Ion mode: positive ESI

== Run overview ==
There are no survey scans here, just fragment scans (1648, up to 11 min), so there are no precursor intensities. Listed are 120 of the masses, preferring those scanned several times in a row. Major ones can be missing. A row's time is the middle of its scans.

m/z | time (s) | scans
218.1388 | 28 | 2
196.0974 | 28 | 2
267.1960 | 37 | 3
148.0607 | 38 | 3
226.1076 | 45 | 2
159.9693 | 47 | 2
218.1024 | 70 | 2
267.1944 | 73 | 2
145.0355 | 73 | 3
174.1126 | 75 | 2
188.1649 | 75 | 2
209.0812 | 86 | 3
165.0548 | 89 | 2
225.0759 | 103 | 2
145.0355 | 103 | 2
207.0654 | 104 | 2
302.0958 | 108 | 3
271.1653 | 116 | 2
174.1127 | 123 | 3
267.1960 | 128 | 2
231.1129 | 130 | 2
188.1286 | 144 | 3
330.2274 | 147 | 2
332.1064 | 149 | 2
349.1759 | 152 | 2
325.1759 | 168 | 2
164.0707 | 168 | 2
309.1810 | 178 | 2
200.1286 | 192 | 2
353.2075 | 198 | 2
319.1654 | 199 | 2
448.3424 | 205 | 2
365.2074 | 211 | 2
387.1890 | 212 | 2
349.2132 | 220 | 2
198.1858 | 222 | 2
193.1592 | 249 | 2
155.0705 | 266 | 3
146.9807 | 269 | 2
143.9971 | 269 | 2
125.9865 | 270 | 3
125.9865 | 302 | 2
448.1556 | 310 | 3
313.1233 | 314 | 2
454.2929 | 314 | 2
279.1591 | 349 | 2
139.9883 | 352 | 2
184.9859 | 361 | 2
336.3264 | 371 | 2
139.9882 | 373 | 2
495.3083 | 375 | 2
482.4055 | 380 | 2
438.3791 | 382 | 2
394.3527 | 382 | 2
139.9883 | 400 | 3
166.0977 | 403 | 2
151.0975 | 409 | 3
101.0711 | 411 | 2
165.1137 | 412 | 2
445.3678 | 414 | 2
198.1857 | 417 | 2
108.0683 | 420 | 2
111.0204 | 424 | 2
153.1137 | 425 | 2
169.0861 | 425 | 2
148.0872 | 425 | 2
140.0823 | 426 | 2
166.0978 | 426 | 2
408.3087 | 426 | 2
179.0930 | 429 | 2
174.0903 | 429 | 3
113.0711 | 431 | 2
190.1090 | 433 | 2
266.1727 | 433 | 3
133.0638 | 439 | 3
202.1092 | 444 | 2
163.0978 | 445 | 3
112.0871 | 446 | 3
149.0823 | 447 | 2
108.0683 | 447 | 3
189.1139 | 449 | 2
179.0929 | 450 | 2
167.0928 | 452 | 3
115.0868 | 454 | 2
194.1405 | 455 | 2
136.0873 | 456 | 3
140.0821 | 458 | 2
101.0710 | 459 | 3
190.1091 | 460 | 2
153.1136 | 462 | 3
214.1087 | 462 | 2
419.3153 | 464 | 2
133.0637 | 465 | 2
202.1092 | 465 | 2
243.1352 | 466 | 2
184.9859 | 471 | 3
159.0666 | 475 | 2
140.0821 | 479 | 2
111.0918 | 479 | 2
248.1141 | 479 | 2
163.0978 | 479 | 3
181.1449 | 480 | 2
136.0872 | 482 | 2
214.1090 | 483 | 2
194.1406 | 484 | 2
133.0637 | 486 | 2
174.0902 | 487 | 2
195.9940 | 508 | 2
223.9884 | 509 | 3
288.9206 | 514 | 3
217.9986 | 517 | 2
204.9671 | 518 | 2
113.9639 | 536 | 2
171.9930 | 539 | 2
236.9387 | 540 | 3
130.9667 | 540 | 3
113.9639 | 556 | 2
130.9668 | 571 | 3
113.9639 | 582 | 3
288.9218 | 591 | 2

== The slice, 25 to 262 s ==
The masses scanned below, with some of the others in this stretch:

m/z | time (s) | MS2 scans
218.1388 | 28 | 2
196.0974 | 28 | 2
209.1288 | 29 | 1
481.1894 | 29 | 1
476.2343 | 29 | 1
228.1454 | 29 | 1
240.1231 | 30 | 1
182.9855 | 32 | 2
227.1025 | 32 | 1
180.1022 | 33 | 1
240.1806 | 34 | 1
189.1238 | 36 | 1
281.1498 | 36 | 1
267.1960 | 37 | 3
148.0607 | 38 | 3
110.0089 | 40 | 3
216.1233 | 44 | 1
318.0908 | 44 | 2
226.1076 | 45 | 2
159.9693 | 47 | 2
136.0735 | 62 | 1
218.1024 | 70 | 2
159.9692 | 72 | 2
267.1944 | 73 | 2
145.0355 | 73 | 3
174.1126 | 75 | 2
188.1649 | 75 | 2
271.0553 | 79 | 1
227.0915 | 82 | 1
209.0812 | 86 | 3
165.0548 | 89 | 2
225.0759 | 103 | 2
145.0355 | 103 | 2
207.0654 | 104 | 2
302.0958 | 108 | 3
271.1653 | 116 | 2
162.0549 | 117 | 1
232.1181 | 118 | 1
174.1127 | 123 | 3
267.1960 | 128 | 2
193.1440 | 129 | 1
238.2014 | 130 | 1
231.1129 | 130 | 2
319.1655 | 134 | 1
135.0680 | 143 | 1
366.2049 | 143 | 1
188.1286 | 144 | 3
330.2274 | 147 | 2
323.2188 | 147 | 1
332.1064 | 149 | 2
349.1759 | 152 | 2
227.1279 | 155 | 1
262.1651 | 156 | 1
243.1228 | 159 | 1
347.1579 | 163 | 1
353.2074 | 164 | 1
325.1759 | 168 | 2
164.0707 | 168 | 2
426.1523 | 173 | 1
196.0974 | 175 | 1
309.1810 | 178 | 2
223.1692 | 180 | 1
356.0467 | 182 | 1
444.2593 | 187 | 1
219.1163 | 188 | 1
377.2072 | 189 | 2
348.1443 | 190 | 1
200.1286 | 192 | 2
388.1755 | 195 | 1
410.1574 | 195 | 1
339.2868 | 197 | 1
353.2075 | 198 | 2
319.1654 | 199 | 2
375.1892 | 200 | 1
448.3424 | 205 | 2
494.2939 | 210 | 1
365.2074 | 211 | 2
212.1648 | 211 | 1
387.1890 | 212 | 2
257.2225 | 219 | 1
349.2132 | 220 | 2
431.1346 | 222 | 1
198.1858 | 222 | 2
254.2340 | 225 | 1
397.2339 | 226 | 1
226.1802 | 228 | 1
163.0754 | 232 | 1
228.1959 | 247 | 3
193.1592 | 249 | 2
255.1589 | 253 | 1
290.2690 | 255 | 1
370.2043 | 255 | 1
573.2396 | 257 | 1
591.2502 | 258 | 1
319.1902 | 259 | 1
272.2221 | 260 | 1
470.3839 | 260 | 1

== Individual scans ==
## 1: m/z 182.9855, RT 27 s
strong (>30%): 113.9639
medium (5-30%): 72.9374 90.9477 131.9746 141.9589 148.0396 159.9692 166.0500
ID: Reads as inorganic or metal-containing ion. Estimated probability 0.80.

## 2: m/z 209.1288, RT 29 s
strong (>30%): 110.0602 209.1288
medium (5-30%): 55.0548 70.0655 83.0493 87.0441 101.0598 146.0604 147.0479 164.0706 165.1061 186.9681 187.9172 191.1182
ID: Ion formula probably C11H17N2O2+. Estimated probability 0.73.
Peaks: 55.0548 = C4H7+; 70.0655 = C4H8N+; 83.0493 = C5H7O+; 87.0441 = C4H7O2+; 101.0598 = C5H9O2+; 110.0602 = C6H8NO+ loss of C5H9NO; 146.0604 = C9H8NO+; 164.0706 = C9H10NO2+ loss of C2H7N; 191.1182 = C11H15N2O+ loss of H2O; 209.1288 = C11H17N2O2+ (precursor)

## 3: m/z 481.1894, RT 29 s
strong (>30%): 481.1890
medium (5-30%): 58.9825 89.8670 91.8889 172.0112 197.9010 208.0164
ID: Ion formula probably C18H34NaO13+. This scan alone may not settle the call.

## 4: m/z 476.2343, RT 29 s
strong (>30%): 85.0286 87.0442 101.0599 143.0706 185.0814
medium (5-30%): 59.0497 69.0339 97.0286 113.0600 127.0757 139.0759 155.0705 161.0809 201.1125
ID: Ion C18H38NO13+, likely [M+NH4]+ of C18H34O13; structure open. Estimated probability 0.79.
Peaks: 59.0497 = C3H7O+; 69.0339 = C4H5O+; 85.0286 = C4H5O2+; 87.0442 = C4H7O2+; 97.0286 = C5H5O2+; 101.0599 = C5H9O2+; 113.0600 = C6H9O2+; 127.0757 = C7H11O2+; 139.0759 = C8H11O2+; 143.0706 = C7H11O3+; 155.0705 = C8H11O3+; 161.0809 = C7H13O4+; 185.0814 = C9H13O4+; 201.1125 = C10H17O4+

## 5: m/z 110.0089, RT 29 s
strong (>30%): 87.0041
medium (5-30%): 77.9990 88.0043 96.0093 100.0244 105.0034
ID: Likely magnesium adduct ion: MgC3H4NO2+. Estimated probability 0.94.

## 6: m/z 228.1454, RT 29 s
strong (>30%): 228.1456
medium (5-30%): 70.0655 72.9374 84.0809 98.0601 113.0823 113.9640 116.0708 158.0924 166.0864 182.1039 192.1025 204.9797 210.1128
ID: Ion formula probably C9H18N5O2+. This spectrum alone may not be enough to confirm it. Estimated probability 0.52.
Candidates for C9H17N5O2 [M+H]+, with the chance of each: N=C(N)NCCCCNC(=O)C=CC(N)=O (in silico) (10%); none of these (90%)
Peaks: 70.0655 = C4H8N+; 84.0809 = C5H10N+; 98.0601 = C5H8NO+; 113.0823 = C4H9N4+; 116.0708 = C5H10NO2+; 158.0924 = C6H12N3O2+ loss of C3H6N2; 182.1039 = C7H12N5O+ loss of C2H6O; 228.1456 = C9H18N5O2+ (precursor)

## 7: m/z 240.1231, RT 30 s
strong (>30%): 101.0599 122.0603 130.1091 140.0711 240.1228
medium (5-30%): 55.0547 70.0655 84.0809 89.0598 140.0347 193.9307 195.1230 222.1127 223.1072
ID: Ion C12H18NO4+, likely [M+H]+ of C12H17NO4; structure open. Estimated probability 0.73.
Peaks: 55.0547 = C4H7+; 70.0655 = C4H8N+; 84.0809 = C5H10N+; 89.0598 = C4H9O2+; 101.0599 = C5H9O2+; 122.0603 = C7H8NO+; 140.0347 = C6H6NO3+; 140.0711 = C7H10NO2+; 222.1127 = C12H16NO3+ loss of H2O; 240.1228 = C12H18NO4+ (precursor)

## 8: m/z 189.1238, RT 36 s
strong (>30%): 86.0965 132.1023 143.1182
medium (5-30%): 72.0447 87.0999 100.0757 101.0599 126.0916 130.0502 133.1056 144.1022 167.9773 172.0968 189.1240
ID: Ion C8H17N2O3+, likely [M+H]+ of C8H16N2O3; structure open. Estimated probability 0.96.
Candidates for C8H16N2O3 [M+H]+, with the chance of each: Gly-Ile, CCC(C)C(NC(=O)CN)C(=O)O (21%); Gly-Leu, CC(C)CC(NC(=O)CN)C(=O)O (4%); none of these (75%)
Peaks: 72.0447 = C3H6NO+; 86.0965 = C5H12N+; 100.0757 = C5H10NO+ loss of C3H7NO2; 101.0599 = C5H9O2+ loss of C3H8N2O; 126.0916 = C7H12NO+ loss of CH5NO2; 130.0502 = C5H8NO3+ loss of C3H9N; 132.1023 = C6H14NO2+ loss of C2H3NO; 143.1182 = C7H15N2O+ loss of CH2O2; 144.1022 = C7H14NO2+ loss of CH3NO; 172.0968 = C8H14NO3+ loss of NH3; 189.1240 = C8H17N2O3+ (precursor)

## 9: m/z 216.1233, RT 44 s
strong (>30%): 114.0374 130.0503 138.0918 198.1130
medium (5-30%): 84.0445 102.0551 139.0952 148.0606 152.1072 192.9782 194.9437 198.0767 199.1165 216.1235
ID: Ion C10H18NO4+, likely [M+H]+ of C10H17NO4; structure open. Estimated probability 0.89.
Candidates for C10H17NO4 [M+H]+, with the chance of each: 2-(cyclopentylamino)pentanedioic acid, O=C(O)CCC(NC1CCCC1)C(=O)O (19%); none of these (81%)
Peaks: 84.0445 = C4H6NO+; 102.0551 = C4H8NO2+; 130.0503 = C5H8NO3+ loss of C5H10O; 138.0918 = C8H12NO+ loss of C2H6O3; 148.0606 = C5H10NO4+ loss of C5H8; 152.1072 = C9H14NO+ loss of CH2O2 + H2O; 198.1130 = C10H16NO3+ loss of H2O; 216.1235 = C10H18NO4+ (precursor)

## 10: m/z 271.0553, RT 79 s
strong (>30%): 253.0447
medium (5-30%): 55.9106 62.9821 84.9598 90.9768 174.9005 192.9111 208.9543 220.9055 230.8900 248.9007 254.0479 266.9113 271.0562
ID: Reads as inorganic or metal-containing ion. Estimated probability 0.80.

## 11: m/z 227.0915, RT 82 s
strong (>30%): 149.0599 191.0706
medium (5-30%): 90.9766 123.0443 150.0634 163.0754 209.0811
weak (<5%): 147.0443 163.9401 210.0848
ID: Tentatively 4-Hydroxy-5-(3,5-dihydroxyphenyl)valeric acid, O=C(O)CCC(O)Cc1cc(O)cc(O)c1 or a related isomer (C11H14O5, [M+H]+). Estimated probability 0.51.
Candidates for C11H14O5 [M+H]+, with the chance of each: 4-Hydroxy-5-(3,5-dihydroxyphenyl)valeric acid, O=C(O)CCC(O)Cc1cc(O)cc(O)c1 (40%); 4-(2,4-dihydroxyphenyl)-4-hydroxypentanoic acid, CC(O)(CCC(=O)O)c1ccc(O)cc1O (5%); 4-(3,5-dihydroxyphenyl)-4-hydroxypentanoic acid, CC(O)(CCC(=O)O)c1cc(O)cc(O)c1 (5%); none of these (50%)
Peaks: 123.0443 = C7H7O2+; 147.0443 = C9H7O2+; 149.0599 = C9H9O2+ loss of C2H6O3; 163.0754 = C10H11O2+ loss of CH2O2 + H2O; 191.0706 = C11H11O3+ loss of 2 H2O; 209.0811 = C11H13O4+ loss of H2O

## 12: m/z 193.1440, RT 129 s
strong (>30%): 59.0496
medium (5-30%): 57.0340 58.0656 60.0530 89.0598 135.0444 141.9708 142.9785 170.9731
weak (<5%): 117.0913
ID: Ion formula probably C9H21O4+. Estimated probability 0.74. Class: Organooxygen compounds.
Candidates for C9H20O4 [M+H]+, with the chance of each: 2-[2-(2-hydroxypropoxy)propoxy]propan-1-ol, CC(O)COC(C)COC(C)CO (17%); 3-[3-(3-hydroxypropoxy)propoxy]propan-1-ol, OCCCOCCCOCCCO (11%); none of these (72%)
Peaks: 57.0340 = C3H5O+; 59.0496 = C3H7O+; 89.0598 = C4H9O2+; 117.0913 = C6H13O2+ loss of C3H8O2

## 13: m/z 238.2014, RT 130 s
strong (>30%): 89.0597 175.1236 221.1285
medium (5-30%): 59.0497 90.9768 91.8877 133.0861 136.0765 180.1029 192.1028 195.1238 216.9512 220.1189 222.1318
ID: Ion formula probably C11H28NO4+. This spectrum alone may not be enough to confirm it. Much of the strong signal is not assigned to this ion.

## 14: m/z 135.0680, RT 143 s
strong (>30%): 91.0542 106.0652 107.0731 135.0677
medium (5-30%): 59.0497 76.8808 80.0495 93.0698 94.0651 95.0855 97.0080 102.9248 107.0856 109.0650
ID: Neutral losses: CO to 107.0731. Low-mass fragments fit 106.0652 C7H8N+, 94.0651 C6H8N+, 93.0698 C7H9+, 91.0542 C7H7+, 80.0495 C5H6N+. Commonly read as 91.0542 (benzyl or tropylium), though other structures fit.

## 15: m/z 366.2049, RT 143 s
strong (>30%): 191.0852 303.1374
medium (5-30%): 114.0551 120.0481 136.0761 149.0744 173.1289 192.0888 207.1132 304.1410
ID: Low-mass fragments fit 173.1289 C8H17N2O2+, 136.0761 C8H10NO+, 114.0551 C5H8NO2+.

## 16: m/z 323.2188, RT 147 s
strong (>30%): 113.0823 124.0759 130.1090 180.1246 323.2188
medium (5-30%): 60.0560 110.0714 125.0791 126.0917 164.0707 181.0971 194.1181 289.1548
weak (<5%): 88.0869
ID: Low-mass fragments fit 113.0823 C4H9N4+, 110.0714 C5H8N3+, 88.0869 C3H10N3+. Candidate ion formulas, none certain: C15H27N6O2+, score 0.15.

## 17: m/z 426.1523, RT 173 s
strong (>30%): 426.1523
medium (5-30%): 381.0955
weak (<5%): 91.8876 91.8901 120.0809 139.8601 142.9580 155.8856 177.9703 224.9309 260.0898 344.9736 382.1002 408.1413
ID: Ion formula probably C21H25NNaO7+. Estimated probability 0.75.
Peaks: 120.0809 = C8H10N+; 260.0898 = C12H15NNaO4+; 381.0955 = C19H18NaO7+ loss of C2H7N; 408.1413 = C21H23NNaO6+ loss of H2O; 426.1523 = C21H25NNaO7+ (precursor)

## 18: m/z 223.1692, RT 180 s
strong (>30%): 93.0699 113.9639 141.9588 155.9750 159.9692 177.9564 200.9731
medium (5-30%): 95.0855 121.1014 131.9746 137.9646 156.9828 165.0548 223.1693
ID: Low-mass fragments fit 121.1014 C9H13+, 95.0855 C7H11+, 93.0699 C7H9+.

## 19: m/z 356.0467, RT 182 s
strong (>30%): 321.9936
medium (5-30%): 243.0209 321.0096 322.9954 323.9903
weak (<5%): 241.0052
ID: [M+NH4]+ of C14H11ClN2O4S: chlorthalidone, NS(=O)(=O)c1cc(C2(O)NC(=O)c3ccccc32)ccc1Cl. Much of the strong signal is not assigned to this ion.

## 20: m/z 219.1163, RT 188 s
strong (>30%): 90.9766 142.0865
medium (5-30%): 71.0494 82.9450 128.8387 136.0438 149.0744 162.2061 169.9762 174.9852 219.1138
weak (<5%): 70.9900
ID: Composition C9H19N2O2S+; not identified further. This scan alone may not settle the call. Much of the strong signal is not assigned to this ion.

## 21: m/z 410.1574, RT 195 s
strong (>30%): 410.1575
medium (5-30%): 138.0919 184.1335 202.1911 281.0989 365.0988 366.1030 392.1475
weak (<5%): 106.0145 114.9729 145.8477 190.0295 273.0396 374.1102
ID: Ion formula probably C21H25NNaO6+. Estimated probability 0.74.
Peaks: 106.0145 = C2H4NO4+; 138.0919 = C8H12NO+; 184.1335 = C10H18NO2+; 273.0396 = C14H9O6+; 365.0988 = C19H18NaO6+ loss of C2H7N; 392.1475 = C21H23NNaO5+ loss of H2O; 410.1575 = C21H25NNaO6+ (precursor)

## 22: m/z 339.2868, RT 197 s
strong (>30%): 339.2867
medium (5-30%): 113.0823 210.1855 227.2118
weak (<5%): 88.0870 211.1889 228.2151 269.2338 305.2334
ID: Low-mass fragments fit 113.0823 C4H9N4+, 88.0870 C3H10N3+. Candidate ion formulas, none certain: C17H35N6O+, score 0.36.

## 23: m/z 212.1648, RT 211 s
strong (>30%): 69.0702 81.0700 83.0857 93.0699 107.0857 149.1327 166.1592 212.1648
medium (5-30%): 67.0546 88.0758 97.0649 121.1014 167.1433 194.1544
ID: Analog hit: Dodecanedioic acid | O=C(O)CCCCCCCCCCC(=O)O | [M+H-H2O]+ | delta -0.9840 | +HN -O. Ion formula C12H22NO2+. The link is tentative.
Peaks: 67.0546 = C5H7+; 69.0702 = C5H9+; 81.0700 = C6H9+; 83.0857 = C6H11+; 88.0758 = C4H10NO+; 93.0699 = C7H9+; 97.0649 = C6H9O+; 107.0857 = C8H11+; 121.1014 = C9H13+ loss of C3H9NO2; 149.1327 = C11H17+ loss of CH5NO2; 166.1592 = C11H20N+ loss of CH2O2; 167.1433 = C11H19O+ loss of CH3NO; 212.1648 = C12H22NO2+ (precursor)

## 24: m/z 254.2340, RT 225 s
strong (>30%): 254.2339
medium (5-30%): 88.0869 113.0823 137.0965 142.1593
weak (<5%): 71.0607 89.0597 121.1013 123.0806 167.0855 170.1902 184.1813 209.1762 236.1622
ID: Ion C13H28N5+, likely [M+H]+ of C13H27N5; structure open. Estimated probability 0.82.
Peaks: 71.0607 = C3H7N2+; 88.0869 = C3H10N3+; 113.0823 = C4H9N4+; 121.1013 = C9H13+; 142.1593 = C9H20N+; 170.1902 = C11H24N+ loss of C2H4N4; 184.1813 = C10H22N3+ loss of C3H6N2; 209.1762 = C11H21N4+ loss of C2H7N; 254.2339 = C13H28N5+ (precursor)

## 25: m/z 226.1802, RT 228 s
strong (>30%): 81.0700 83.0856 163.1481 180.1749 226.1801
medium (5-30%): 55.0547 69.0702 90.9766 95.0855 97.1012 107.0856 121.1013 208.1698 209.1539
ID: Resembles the [M+H-H2O]+ spectrum of FA 13:1;O2 (m/z 227.1642); the precursor differs by +HN -O. That gives C13H24NO2+. Likely change: O replaced by NH (such as acid to amide). The scaffold is a hypothesis.
Peaks: 55.0547 = C4H7+; 69.0702 = C5H9+; 81.0700 = C6H9+; 83.0856 = C6H11+; 95.0855 = C7H11+; 97.1012 = C7H13+; 107.0856 = C8H11+; 121.1013 = C9H13+; 163.1481 = C12H19+ loss of CH5NO2; 180.1749 = C12H22N+ loss of CH2O2; 226.1801 = C13H24NO2+ (precursor)

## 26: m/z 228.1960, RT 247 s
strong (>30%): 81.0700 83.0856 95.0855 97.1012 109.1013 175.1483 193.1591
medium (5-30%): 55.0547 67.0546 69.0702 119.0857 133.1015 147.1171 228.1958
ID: Composition C13H26NO2+; not identified further. Estimated probability 1.00. Class: Fatty Acyls.
Peaks: 55.0547 = C4H7+; 67.0546 = C5H7+; 69.0702 = C5H9+; 81.0700 = C6H9+; 83.0856 = C6H11+; 95.0855 = C7H11+; 97.1012 = C7H13+; 109.1013 = C8H13+; 119.0857 = C9H11+; 133.1015 = C10H13+; 147.1171 = C11H15+; 175.1483 = C13H19+ loss of 2 H2O + NH3; 193.1591 = C13H21O+ loss of H2O + NH3; 228.1958 = C13H26NO2+ (precursor)

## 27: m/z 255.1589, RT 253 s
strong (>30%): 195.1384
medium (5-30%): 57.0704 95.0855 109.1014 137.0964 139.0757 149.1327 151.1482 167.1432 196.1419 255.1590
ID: Ion C14H23O4+, likely [M+H]+ of C14H22O4; structure open. Estimated probability 0.90.
Peaks: 57.0704 = C4H9+; 95.0855 = C7H11+; 109.1014 = C8H13+; 137.0964 = C9H13O+; 139.0757 = C8H11O2+; 149.1327 = C11H17+; 151.1482 = C11H19+; 167.1432 = C11H19O+ loss of C3H4O3; 195.1384 = C12H19O2+ loss of C2H4O2; 255.1590 = C14H23O4+ (precursor)

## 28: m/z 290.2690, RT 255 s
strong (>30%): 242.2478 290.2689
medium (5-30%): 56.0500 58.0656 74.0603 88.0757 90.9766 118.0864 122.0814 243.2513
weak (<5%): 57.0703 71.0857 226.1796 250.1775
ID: Composition C16H36NO3+; not identified further. Estimated probability 0.99.
Peaks: 56.0500 = C3H6N+; 57.0703 = C4H9+; 58.0656 = C3H8N+; 71.0857 = C5H11+; 74.0603 = C3H8NO+; 88.0757 = C4H10NO+; 118.0864 = C5H12NO2+; 122.0814 = C4H12NO3+; 242.2478 = C15H32NO+ loss of CH4O2; 290.2689 = C16H36NO3+ (precursor)

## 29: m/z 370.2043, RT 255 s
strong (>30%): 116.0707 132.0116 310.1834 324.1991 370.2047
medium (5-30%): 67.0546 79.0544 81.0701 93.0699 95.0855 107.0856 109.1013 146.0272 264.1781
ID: Ion C19H32NO4S+, likely [M+H]+ of C19H31NO4S; structure open. Estimated probability 0.86.
Peaks: 67.0546 = C5H7+; 79.0544 = C6H7+; 81.0701 = C6H9+; 93.0699 = C7H9+; 95.0855 = C7H11+; 107.0856 = C8H11+; 109.1013 = C8H13+; 116.0707 = C5H10NO2+; 132.0116 = C4H6NO2S+; 146.0272 = C5H8NO2S+; 264.1781 = C16H26NS+; 310.1834 = C17H28NO2S+ loss of C2H4O2; 324.1991 = C18H30NO2S+ loss of CH2O2; 370.2047 = C19H32NO4S+ (precursor)

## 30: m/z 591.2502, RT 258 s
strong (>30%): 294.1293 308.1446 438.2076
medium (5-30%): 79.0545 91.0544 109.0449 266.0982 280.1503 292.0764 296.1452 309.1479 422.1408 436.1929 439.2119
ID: Ion C33H36FN2O7+, likely [M+H]+ of C33H35FN2O7; structure open. Estimated probability 0.96.
Peaks: 79.0545 = C6H7+; 91.0544 = C7H7+; 109.0449 = C7H6F+; 266.0982 = C17H13FNO+; 280.1503 = C19H19FN+; 294.1293 = C19H17FNO+; 296.1452 = C19H19FNO+; 422.1408 = C24H21FNO5+; 436.1929 = C26H27FNO4+

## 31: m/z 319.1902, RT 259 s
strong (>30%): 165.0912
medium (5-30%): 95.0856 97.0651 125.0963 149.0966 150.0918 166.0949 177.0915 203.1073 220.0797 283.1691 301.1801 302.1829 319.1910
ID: Composition C19H27O4+; not identified further. Estimated probability 1.00.
Peaks: 95.0856 = C7H11+; 97.0651 = C6H9O+; 125.0963 = C8H13O+; 149.0966 = C10H13O+; 165.0912 = C10H13O2+; 177.0915 = C11H13O2+; 203.1073 = C13H15O2+; 283.1691 = C19H23O2+ loss of 2 H2O; 301.1801 = C19H25O3+ loss of H2O; 319.1910 = C19H27O4+ (precursor)

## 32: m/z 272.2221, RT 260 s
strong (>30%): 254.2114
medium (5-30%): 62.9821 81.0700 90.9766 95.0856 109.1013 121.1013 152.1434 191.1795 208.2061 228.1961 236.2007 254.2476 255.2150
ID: Ion C15H30NO3+, likely [M+H]+ of C15H29NO3; structure open. Estimated probability 0.94.
Candidates for C15H29NO3 [M+H]+, with the chance of each: 15-amino-15-oxopentadecanoic acid, NC(=O)CCCCCCCCCCCCCC(=O)O (in silico) (16%); none of these (84%)
Peaks: 81.0700 = C6H9+; 95.0856 = C7H11+; 109.1013 = C8H13+; 121.1013 = C9H13+; 152.1434 = C10H18N+; 191.1795 = C14H23+; 208.2061 = C14H26N+ loss of CH2O2 + H2O; 228.1961 = C13H26NO2+ loss of C2H4O; 236.2007 = C15H26NO+ loss of 2 H2O; 254.2114 = C15H28NO2+ loss of H2O

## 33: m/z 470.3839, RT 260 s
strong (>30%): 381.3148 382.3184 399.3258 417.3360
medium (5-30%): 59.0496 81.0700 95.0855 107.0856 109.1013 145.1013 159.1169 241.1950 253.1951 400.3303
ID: Ion C27H52NO5+, likely [M+NH4]+ of C27H48O5; structure open. Estimated probability 0.96.
Candidates for C27H48O5 [M+NH4]+, with the chance of each: 5beta-Bufol, CC(CCCC(C)(O)CO)C1CCC2C3C(O)CC4CC(O)CCC4(C)C3CC(O)C12C (14%); 5b-Cholestane-3a,7a,12a,24,25-pentol, CC(CCC(O)C(C)(C)O)C1CCC2C3C(O)CC4CC(O)CCC4(C)C3CC(O)C12C (8%); 5b-Cholestane-3a,7a,12a,23R,25-pentol, CC(CC(O)CC(C)(C)O)C1CCC2C3C(O)CC4CC(O)CCC4(C)C3CC(O)C12C (5%); 5beta-cholestane-3alpha,7alpha,12alpha,24,26-pentol, CC(CO)C(O)CCC(C)C1CCC2C3C(O)CC4CC(O)CCC4(C)C3CC(O)C12C (4%); none of these (69%)
Peaks: 59.0496 = C3H7O+; 81.0700 = C6H9+; 95.0855 = C7H11+; 107.0856 = C8H11+; 109.1013 = C8H13+; 145.1013 = C11H13+; 159.1169 = C12H15+; 241.1950 = C18H25+; 253.1951 = C19H25+; 381.3148 = C27H41O+; 399.3258 = C27H43O2+; 417.3360 = C27H45O3+ loss of 2 H2O + NH3

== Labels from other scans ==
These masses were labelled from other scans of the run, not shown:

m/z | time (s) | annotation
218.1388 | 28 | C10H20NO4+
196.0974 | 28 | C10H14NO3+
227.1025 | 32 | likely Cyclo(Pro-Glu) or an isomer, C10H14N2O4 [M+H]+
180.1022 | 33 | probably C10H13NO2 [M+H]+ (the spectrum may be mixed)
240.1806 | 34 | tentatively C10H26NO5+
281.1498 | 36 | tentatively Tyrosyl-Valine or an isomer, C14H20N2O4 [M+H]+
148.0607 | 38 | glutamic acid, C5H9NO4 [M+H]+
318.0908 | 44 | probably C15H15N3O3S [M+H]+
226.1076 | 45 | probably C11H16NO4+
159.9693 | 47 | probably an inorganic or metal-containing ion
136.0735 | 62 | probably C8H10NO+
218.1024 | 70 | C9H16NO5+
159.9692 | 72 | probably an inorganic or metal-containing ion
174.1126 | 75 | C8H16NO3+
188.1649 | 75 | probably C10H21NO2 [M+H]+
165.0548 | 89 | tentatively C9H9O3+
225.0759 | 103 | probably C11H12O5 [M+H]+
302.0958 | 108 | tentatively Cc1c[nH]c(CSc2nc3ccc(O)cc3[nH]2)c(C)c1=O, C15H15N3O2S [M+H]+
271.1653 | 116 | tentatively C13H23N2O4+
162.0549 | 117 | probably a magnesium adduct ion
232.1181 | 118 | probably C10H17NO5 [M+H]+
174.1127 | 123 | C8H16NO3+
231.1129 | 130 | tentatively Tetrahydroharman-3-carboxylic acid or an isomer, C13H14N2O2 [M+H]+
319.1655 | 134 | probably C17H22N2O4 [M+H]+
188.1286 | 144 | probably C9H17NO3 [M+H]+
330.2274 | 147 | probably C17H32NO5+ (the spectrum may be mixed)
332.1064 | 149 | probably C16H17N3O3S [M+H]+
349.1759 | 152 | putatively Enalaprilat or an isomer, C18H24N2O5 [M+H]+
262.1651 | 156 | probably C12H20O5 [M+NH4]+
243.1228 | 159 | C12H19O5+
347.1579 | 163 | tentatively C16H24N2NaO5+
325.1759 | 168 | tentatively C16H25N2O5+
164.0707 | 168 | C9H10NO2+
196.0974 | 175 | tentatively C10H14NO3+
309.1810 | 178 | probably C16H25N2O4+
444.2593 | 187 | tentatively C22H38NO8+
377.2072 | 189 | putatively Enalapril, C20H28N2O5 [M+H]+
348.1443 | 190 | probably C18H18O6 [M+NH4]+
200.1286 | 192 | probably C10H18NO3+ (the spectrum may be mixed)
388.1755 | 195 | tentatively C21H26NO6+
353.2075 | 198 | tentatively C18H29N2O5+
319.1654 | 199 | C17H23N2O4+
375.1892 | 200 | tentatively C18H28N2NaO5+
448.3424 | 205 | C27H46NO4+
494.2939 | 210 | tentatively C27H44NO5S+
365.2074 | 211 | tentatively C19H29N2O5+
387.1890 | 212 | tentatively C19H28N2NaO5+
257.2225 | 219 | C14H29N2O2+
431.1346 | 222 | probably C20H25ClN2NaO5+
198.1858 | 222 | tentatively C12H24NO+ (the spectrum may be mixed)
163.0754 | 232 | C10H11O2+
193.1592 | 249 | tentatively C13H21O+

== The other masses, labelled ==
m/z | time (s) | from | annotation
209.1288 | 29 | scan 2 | tentatively C11H17N2O2+
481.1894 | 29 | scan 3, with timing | probably [M+Na]+ of the molecule that gives 476.2343 (C18H34O13)
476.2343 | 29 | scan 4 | probably C18H34O13 [M+NH4]+
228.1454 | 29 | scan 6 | tentatively C9H18N5O2+
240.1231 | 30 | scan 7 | probably C12H17NO4 [M+H]+
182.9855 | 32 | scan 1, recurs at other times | probably an inorganic or metal-containing ion (perhaps background, or a peak's tail)
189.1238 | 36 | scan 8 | probably C8H16N2O3 [M+H]+
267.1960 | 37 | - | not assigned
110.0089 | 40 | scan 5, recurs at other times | probably a magnesium adduct ion (perhaps background, or a peak's tail)
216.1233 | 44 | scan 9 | probably C10H17NO4 [M+H]+
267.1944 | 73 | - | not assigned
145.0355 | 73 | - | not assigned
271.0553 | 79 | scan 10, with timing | probably [M+2Na-H]+ of the molecule that gives 227.0915 (C11H14O5)
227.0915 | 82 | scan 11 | tentatively 4-Hydroxy-5-(3,5-dihydroxyphenyl)valeric acid or an isomer, C11H14O5 [M+H]+
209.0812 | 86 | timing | probably [M+H-H2O]+ of the molecule that gives 227.0915 (C11H14O5)
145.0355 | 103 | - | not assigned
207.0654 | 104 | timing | probably [M+H-H2O]+ of the molecule that gives 225.0759 (C11H12O5)
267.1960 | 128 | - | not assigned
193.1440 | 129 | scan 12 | tentatively C9H21O4+
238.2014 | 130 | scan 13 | tentatively C11H28NO4+ (the spectrum may be mixed)
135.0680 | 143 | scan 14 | not assigned
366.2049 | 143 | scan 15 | not assigned
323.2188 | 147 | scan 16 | not assigned
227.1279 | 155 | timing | probably [M+H-H2O]+ of the molecule that gives 262.1651 (C12H20O5)
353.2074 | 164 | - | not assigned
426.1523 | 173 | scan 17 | tentatively C21H25NNaO7+
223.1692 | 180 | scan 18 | not assigned
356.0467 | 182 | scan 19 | likely chlorthalidone, C14H11ClN2O4S [M+NH4]+ (the spectrum may be mixed)
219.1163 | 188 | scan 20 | probably C9H19N2O2S+ (the spectrum may be mixed)
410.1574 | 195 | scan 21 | tentatively C21H25NNaO6+
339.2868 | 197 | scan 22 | not assigned
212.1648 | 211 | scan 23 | C12H22NO2+
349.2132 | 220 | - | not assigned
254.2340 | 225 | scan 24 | probably C13H27N5 [M+H]+
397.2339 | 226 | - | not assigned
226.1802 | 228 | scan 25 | C13H24NO2+
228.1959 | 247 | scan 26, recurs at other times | C13H26NO2+ (perhaps background, or a peak's tail)
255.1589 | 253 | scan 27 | probably C14H22O4 [M+H]+
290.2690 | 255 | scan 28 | C16H36NO3+
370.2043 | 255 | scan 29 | probably C19H31NO4S [M+H]+
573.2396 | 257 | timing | probably [M+H-H2O]+ of the molecule that gives 591.2502 (C33H35FN2O7)
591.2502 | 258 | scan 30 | probably C33H35FN2O7 [M+H]+
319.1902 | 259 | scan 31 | C19H27O4+
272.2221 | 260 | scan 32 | probably C15H29NO3 [M+H]+
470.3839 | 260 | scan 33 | probably C27H48O5 [M+NH4]+

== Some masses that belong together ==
- At 29 s, 2 masses probably come from one molecule, C18H34O13: 476.2343 [M+NH4]+ and 481.1894 [M+Na]+.
- At 82 s, 3 masses probably come from one molecule, tentatively 4-Hydroxy-5-(3,5-dihydroxyphenyl)valeric acid or an isomer (C11H14O5): 227.0915 [M+H]+, 209.0812 [M+H-H2O]+ and 271.0553 [M+2Na-H]+.
- At 103 s, 2 masses probably come from one molecule, C11H12O5: 225.0759 [M+H]+ and 207.0654 [M+H-H2O]+.
- At 156 s, 2 masses probably come from one molecule, C12H20O5: 262.1651 [M+NH4]+ and 227.1279 [M+H-H2O]+.
- At 258 s, 2 masses probably come from one molecule, C33H35FN2O7: 591.2502 [M+H]+ and 573.2396 [M+H-H2O]+.